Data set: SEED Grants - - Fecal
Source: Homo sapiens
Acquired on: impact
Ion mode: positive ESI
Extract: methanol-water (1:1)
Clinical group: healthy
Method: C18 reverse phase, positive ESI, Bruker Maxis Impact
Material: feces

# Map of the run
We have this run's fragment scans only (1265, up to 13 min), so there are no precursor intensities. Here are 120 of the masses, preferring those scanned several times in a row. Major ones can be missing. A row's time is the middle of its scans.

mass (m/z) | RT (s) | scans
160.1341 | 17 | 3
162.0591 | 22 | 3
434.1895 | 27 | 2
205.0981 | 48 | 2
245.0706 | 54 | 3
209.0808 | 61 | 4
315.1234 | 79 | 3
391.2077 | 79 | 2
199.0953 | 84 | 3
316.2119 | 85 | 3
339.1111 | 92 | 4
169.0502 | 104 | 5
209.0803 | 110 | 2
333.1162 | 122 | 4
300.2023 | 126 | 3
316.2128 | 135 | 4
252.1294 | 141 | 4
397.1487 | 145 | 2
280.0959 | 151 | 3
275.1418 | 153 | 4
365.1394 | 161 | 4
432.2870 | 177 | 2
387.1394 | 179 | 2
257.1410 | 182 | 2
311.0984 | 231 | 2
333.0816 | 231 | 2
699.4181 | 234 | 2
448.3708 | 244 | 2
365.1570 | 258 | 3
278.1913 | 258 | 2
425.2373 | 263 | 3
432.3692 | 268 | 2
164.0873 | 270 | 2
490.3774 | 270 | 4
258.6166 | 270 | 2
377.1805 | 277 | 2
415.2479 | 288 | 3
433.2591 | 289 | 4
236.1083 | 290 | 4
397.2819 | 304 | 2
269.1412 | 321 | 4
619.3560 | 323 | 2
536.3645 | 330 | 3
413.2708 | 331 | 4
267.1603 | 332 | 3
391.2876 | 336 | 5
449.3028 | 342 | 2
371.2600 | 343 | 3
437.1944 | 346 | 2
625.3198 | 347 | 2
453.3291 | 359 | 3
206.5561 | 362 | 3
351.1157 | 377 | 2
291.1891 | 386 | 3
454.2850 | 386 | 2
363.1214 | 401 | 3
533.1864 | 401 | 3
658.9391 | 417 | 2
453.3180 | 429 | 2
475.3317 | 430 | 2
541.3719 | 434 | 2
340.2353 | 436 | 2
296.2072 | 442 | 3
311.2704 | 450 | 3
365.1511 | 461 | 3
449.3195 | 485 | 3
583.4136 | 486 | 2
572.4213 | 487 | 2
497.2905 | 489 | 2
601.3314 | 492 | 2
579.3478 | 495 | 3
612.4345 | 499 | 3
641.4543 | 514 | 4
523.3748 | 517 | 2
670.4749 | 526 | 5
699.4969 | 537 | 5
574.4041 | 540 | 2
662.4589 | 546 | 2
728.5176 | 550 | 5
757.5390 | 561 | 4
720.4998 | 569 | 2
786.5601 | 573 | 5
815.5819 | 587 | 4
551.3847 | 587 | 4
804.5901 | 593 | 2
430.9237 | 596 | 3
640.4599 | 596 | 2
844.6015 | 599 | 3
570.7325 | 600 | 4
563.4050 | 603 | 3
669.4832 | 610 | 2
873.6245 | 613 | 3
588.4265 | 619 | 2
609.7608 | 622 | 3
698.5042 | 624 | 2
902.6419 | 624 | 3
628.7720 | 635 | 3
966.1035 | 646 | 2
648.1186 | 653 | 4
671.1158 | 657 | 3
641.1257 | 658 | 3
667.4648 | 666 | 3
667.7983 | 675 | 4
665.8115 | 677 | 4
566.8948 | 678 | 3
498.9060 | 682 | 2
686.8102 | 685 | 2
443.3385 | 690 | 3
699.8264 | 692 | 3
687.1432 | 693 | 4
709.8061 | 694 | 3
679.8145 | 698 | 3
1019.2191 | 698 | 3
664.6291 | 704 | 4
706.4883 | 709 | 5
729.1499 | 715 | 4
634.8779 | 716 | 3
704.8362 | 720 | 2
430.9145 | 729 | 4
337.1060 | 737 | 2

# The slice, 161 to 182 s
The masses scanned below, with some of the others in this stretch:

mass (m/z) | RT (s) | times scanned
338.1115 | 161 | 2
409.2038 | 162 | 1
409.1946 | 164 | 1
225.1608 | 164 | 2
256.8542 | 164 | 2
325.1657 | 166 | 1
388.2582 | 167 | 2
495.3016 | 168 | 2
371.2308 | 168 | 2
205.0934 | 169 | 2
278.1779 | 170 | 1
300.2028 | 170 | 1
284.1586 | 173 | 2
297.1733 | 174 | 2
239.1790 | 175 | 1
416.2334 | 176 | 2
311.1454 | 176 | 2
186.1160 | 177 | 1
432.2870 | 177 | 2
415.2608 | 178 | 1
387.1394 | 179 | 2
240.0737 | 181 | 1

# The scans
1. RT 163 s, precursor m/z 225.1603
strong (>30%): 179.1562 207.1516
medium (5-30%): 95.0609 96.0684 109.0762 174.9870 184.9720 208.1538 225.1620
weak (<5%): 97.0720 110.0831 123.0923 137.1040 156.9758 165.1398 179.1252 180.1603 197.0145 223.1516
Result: Likely formula C12H20N2O2 ([M+H]+, ion C12H21N2O2+). Estimated probability 0.98. Likely class: Fatty Acyls.
Possible structures for C12H20N2O2 [M+H]+ (probability): 50% 8-(1-methylimidazol-2-yl)octanoic acid, Cn1ccnc1CCCCCCCC(=O)O | 50% other
Assigned peaks: 95.0609 C5H7N2+ | 109.0762 C6H9N2+ | 123.0923 C7H11N2+ | 165.1398 C10H17N2+ | 179.1562 C11H19N2+ | 207.1516 C12H19N2O+ | 225.1620 precursor

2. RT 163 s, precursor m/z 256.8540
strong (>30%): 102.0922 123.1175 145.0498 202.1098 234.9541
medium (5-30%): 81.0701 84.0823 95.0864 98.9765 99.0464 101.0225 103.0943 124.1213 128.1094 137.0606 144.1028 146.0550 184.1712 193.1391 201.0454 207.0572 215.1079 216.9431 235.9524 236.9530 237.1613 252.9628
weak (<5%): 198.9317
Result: Not annotated.

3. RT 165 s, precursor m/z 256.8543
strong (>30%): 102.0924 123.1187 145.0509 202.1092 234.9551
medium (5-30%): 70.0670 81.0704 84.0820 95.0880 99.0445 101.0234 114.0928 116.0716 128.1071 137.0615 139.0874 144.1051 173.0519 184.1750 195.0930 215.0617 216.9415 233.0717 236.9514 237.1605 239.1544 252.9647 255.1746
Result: No annotation.

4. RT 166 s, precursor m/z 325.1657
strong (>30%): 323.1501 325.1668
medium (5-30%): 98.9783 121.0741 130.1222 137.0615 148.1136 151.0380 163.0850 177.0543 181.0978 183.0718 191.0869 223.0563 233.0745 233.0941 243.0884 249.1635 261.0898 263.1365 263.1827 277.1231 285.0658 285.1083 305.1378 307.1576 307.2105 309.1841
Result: Losses from the precursor: H2O to 307.1576. Ranked ion formulas (unconfirmed): C18H21N4O2+, score 0.37.

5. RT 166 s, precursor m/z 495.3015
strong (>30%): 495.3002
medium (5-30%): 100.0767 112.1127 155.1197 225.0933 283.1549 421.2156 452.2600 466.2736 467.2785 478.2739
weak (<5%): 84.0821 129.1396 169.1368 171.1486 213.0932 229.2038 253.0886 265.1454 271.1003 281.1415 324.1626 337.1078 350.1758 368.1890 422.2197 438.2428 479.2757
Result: Likely formula C28H38N4O4 ([M+H]+, ion C28H39N4O4+). Estimated probability 0.94. Likely class: Macrolactams.
Possible structures for C28H38N4O4 [M+H]+ (probability): 18% O=C1CC2NCCCNCCCCN(CCCN1)C(=O)CCc1ccc(O)c(c1)Oc1ccc2cc1 (in silico) | 82% other
Assigned peaks: 84.0821 C5H10N+ | 100.0767 C5H10NO+ | 112.1127 C7H14N+ | 129.1396 C7H17N2+ | 155.1197 C8H15N2O+ | 171.1486 C9H19N2O+ | 213.0932 C14H13O2+ | 225.0933 C15H13O2+ | 229.2038 C11H25N4O+ | 281.1415 C16H17N4O+ | 283.1549 C16H19N4O+ | 324.1626 C20H22NO3+ | 350.1758 C22H24NO3+ | 421.2156 C25H29N2O4+ | 452.2600 C26H34N3O4+ | 466.2736 C27H36N3O4+ | 478.2739 C28H36N3O4+ | 495.3002 precursor

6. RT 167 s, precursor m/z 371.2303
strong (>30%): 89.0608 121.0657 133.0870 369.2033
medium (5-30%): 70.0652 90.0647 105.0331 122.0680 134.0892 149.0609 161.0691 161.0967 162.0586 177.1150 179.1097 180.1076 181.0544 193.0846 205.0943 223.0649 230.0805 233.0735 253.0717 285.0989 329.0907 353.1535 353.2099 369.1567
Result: Tentatively Octaethylene glycol, OCCOCCOCCOCCOCCOCCOCCOCCO (C16H34O9, [M+H]+). This scan alone may not settle the call. Estimated probability 0.64.
Possible structures for C16H34O9 [M+H]+ (probability): 64% Octaethylene glycol, OCCOCCOCCOCCOCCOCCOCCOCCO | 36% other
Assigned peaks: 89.0608 C4H9O2+ | 105.0331 C7H5O+ | 121.0657 C8H9O+ | 133.0870 C6H13O3+ | 149.0609 C9H9O2+ | 161.0967 C11H13O+ | 193.0846 C11H13O3+

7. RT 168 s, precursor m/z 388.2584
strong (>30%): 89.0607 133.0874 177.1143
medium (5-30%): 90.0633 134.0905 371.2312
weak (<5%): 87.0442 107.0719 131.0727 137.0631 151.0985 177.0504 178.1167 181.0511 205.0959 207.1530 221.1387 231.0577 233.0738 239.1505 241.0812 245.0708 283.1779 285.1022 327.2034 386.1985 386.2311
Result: Appears at about the same time as scan 6, and the two masses fit one molecule, C16H34O9, as [M+H]+ there and [M+NH4]+ here. Octaethylene glycol, OCCOCCOCCOCCOCCOCCOCCOCCO; C16H34O9, [M+NH4]+. No standard was run. Estimated probability 0.91.
Possible structures for C16H34O9 [M+NH4]+ (probability): 91% Octaethylene glycol, OCCOCCOCCOCCOCCOCCOCCOCCO | 9% other
Assigned peaks: 89.0607 C4H9O2+ | 133.0874 C6H13O3+ | 177.1143 C8H17O4+ | 327.2034 C14H31O8+ | 371.2312 C16H35O9+

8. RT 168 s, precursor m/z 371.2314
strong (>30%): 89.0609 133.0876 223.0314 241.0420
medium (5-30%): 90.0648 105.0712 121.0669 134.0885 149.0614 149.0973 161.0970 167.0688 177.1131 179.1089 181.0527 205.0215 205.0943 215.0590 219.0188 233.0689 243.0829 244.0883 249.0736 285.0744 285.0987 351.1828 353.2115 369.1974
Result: Appears at about the same time as scan 7, and the two masses fit one molecule, C16H34O9, as [M+NH4]+ there and [M+H]+ here. [M+H]+ of C16H34O9; probably Octaethylene glycol, OCCOCCOCCOCCOCCOCCOCCOCCO or a near isomer. Estimated probability 0.77.
Possible structures for C16H34O9 [M+H]+ (probability): 20% Octaethylene glycol, OCCOCCOCCOCCOCCOCCOCCOCCO | 80% other
Assigned peaks: 89.0609 C4H9O2+ | 105.0712 C8H9+ | 121.0669 C8H9O+ | 133.0876 C6H13O3+ | 149.0614 C9H9O2+ | 149.0973 C10H13O+ | 161.0970 C11H13O+ | 167.0688 C9H11O3+ | 177.1131 C8H17O4+ | 179.1089 C11H15O2+

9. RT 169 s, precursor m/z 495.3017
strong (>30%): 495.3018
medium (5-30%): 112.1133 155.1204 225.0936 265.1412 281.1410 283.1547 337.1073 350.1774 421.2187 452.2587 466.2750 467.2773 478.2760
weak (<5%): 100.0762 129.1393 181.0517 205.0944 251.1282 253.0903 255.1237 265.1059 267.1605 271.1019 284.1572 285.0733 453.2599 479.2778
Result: Likely formula C28H38N4O4 ([M+H]+, ion C28H39N4O4+). Estimated probability 0.88. Likely class: Macrolactams. This scan alone may not settle the call.
Possible structures for C28H38N4O4 [M+H]+ (probability): 15% O=C1CC2NCCCNCCCCN(CCCN1)C(=O)CCc1ccc(O)c(c1)Oc1ccc2cc1 (in silico) | 85% other
Assigned peaks: 100.0762 C5H10NO+ | 112.1133 C7H14N+ | 129.1393 C7H17N2+ | 205.0944 C6H13N4O4+ | 225.0936 C15H13O2+ | 255.1237 C14H15N4O+ | 265.1412 C15H21O4+ | 281.1410 C16H17N4O+ | 283.1547 C16H19N4O+ | 350.1774 C22H24NO3+ | 452.2587 C26H34N3O4+ | 466.2750 C27H36N3O4+ | 478.2760 C28H36N3O4+ | 495.3018 precursor

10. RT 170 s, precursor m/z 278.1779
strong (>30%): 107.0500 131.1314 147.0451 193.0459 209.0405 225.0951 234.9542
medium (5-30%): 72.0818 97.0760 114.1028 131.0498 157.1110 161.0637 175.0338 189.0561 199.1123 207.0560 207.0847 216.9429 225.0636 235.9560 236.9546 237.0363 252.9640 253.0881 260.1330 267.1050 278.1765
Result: Fragments with one fitting formula: 72.0818 C4H10N+.

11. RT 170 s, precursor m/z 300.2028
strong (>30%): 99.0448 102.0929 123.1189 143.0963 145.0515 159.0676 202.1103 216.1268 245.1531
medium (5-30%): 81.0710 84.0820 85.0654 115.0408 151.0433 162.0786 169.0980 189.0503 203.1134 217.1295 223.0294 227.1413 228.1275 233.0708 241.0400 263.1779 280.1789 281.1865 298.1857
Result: Fragments with one fitting formula: 123.1189 C9H15+, 84.0820 C5H10N+, 81.0710 C6H9+. Possible markers: 84.0820 (lysine or pipecolate immonium).

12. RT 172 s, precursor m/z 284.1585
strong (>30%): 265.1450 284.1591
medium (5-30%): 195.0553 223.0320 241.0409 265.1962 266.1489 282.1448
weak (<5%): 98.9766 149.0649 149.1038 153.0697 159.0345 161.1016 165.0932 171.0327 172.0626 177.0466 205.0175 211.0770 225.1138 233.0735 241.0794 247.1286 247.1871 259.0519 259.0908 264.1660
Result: Ranked ion formulas (unconfirmed): C13H22N3O4+, score 0.27.

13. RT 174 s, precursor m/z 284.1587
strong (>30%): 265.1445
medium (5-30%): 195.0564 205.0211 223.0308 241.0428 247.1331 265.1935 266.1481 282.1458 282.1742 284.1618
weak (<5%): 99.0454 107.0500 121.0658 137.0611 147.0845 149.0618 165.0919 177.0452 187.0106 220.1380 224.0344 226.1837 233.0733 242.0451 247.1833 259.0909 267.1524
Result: Ranked ion formulas (unconfirmed): C13H22N3O4+, score 0.48.

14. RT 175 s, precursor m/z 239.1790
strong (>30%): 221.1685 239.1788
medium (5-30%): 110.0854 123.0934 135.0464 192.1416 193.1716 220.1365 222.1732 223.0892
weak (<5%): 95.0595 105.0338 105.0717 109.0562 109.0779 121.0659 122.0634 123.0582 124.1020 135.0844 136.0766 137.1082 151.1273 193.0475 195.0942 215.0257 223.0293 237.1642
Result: Losses from the precursor: H2O to 221.1685, CH2O2 to 193.1716. Fragments with one fitting formula: 123.0934 C7H11N2+.

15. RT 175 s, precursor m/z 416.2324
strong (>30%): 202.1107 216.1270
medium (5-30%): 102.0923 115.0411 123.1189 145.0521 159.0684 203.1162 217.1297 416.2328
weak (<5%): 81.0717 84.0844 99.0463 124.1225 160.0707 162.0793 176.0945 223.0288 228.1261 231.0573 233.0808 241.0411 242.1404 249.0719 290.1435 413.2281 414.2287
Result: Tentative composition C20H34NO8+. This scan alone may not settle the call. Much of the strong signal is not assigned to this ion.

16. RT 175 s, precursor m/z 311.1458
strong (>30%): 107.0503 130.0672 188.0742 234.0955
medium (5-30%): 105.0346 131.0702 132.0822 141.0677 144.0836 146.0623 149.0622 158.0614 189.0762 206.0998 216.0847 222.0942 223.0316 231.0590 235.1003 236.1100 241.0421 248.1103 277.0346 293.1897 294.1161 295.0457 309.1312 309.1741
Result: Ranked ion formulas (unconfirmed): C15H23N2O3S+, score 0.16.

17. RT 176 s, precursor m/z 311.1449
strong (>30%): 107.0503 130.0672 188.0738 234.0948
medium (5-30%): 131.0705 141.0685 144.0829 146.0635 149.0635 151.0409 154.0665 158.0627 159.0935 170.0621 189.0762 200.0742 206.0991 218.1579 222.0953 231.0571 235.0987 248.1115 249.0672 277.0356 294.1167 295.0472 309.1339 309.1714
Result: Losses from the precursor: NH3 to 294.1167. Ranked ion formulas (unconfirmed): C15H23N2O3S+, score 0.23.

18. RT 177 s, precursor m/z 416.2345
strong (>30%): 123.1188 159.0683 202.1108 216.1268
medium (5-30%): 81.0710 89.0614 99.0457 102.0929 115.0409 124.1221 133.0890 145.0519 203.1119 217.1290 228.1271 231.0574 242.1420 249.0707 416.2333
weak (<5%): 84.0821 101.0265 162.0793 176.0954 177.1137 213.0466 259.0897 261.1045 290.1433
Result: Fragments with one fitting formula: 123.1188 C9H15+, 89.0614 C4H9O2+, 81.0710 C6H9+. Possible markers: 89.0614 (polyethylene glycol unit).

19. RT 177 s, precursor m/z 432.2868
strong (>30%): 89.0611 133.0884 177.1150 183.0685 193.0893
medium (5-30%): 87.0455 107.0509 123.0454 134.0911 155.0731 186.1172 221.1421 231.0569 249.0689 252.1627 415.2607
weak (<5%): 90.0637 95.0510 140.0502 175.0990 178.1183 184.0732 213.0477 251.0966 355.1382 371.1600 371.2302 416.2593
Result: Losses from the precursor: NH3 to 415.2607. Fragments with one fitting formula: 89.0611 C4H9O2+, 87.0455 C4H7O2+. Possible markers: 89.0611 (polyethylene glycol unit).

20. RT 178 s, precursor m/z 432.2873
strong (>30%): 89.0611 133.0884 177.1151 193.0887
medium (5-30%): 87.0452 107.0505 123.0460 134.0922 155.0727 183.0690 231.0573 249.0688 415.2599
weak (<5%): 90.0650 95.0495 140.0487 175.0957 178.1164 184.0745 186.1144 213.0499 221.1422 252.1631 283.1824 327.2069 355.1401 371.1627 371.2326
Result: Losses from the precursor: NH3 to 415.2599. Fragments with one fitting formula: 89.0611 C4H9O2+, 87.0452 C4H7O2+. Possible markers: 89.0611 (polyethylene glycol unit).

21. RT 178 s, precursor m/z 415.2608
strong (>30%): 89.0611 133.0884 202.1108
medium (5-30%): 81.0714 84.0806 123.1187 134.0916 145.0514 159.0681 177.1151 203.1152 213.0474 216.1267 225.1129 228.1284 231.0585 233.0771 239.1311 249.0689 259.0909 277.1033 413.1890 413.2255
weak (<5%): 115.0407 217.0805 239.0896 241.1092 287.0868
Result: Fragments with one fitting formula: 123.1187 C9H15+, 89.0611 C4H9O2+, 84.0806 C5H10N+, 81.0714 C6H9+. Possible markers: 89.0611 (polyethylene glycol unit).

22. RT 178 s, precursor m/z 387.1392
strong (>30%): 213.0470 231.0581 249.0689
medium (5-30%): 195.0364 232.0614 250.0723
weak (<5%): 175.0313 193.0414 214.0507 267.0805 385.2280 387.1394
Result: Likely metal adduct ion. Estimated probability 0.60.

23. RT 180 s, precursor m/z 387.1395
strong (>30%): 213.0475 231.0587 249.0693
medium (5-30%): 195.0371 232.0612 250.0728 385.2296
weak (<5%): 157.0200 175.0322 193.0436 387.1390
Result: Likely metal adduct ion. Estimated probability 0.60.

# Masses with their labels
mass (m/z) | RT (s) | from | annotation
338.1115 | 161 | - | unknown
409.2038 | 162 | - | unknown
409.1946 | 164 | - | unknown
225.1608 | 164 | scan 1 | probably C12H20N2O2 [M+H]+
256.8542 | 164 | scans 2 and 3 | unknown
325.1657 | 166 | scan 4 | unknown
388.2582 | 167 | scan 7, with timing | probably [M+NH4]+ of the molecule that gives 371.2308 (likely Octaethylene glycol or an isomer), usually a lab contaminant
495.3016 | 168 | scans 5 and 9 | probably C28H38N4O4 [M+H]+
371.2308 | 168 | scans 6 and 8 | likely Octaethylene glycol or an isomer, C16H34O9 [M+H]+, usually a lab contaminant
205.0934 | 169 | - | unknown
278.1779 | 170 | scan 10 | unknown
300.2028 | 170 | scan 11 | unknown
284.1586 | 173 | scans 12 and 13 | unknown
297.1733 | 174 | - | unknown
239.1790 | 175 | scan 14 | unknown
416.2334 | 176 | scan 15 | tentatively C20H34NO8+ (the spectrum may be mixed)
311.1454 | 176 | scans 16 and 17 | unknown
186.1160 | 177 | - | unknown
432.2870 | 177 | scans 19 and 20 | unknown
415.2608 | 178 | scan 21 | unknown
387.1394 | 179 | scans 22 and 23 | probably a metal adduct ion
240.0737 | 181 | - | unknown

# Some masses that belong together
- At 168 s, 2 masses probably come from one molecule, likely Octaethylene glycol or an isomer (C16H34O9), usually a lab contaminant: 371.2308 [M+H]+ and 388.2582 [M+NH4]+.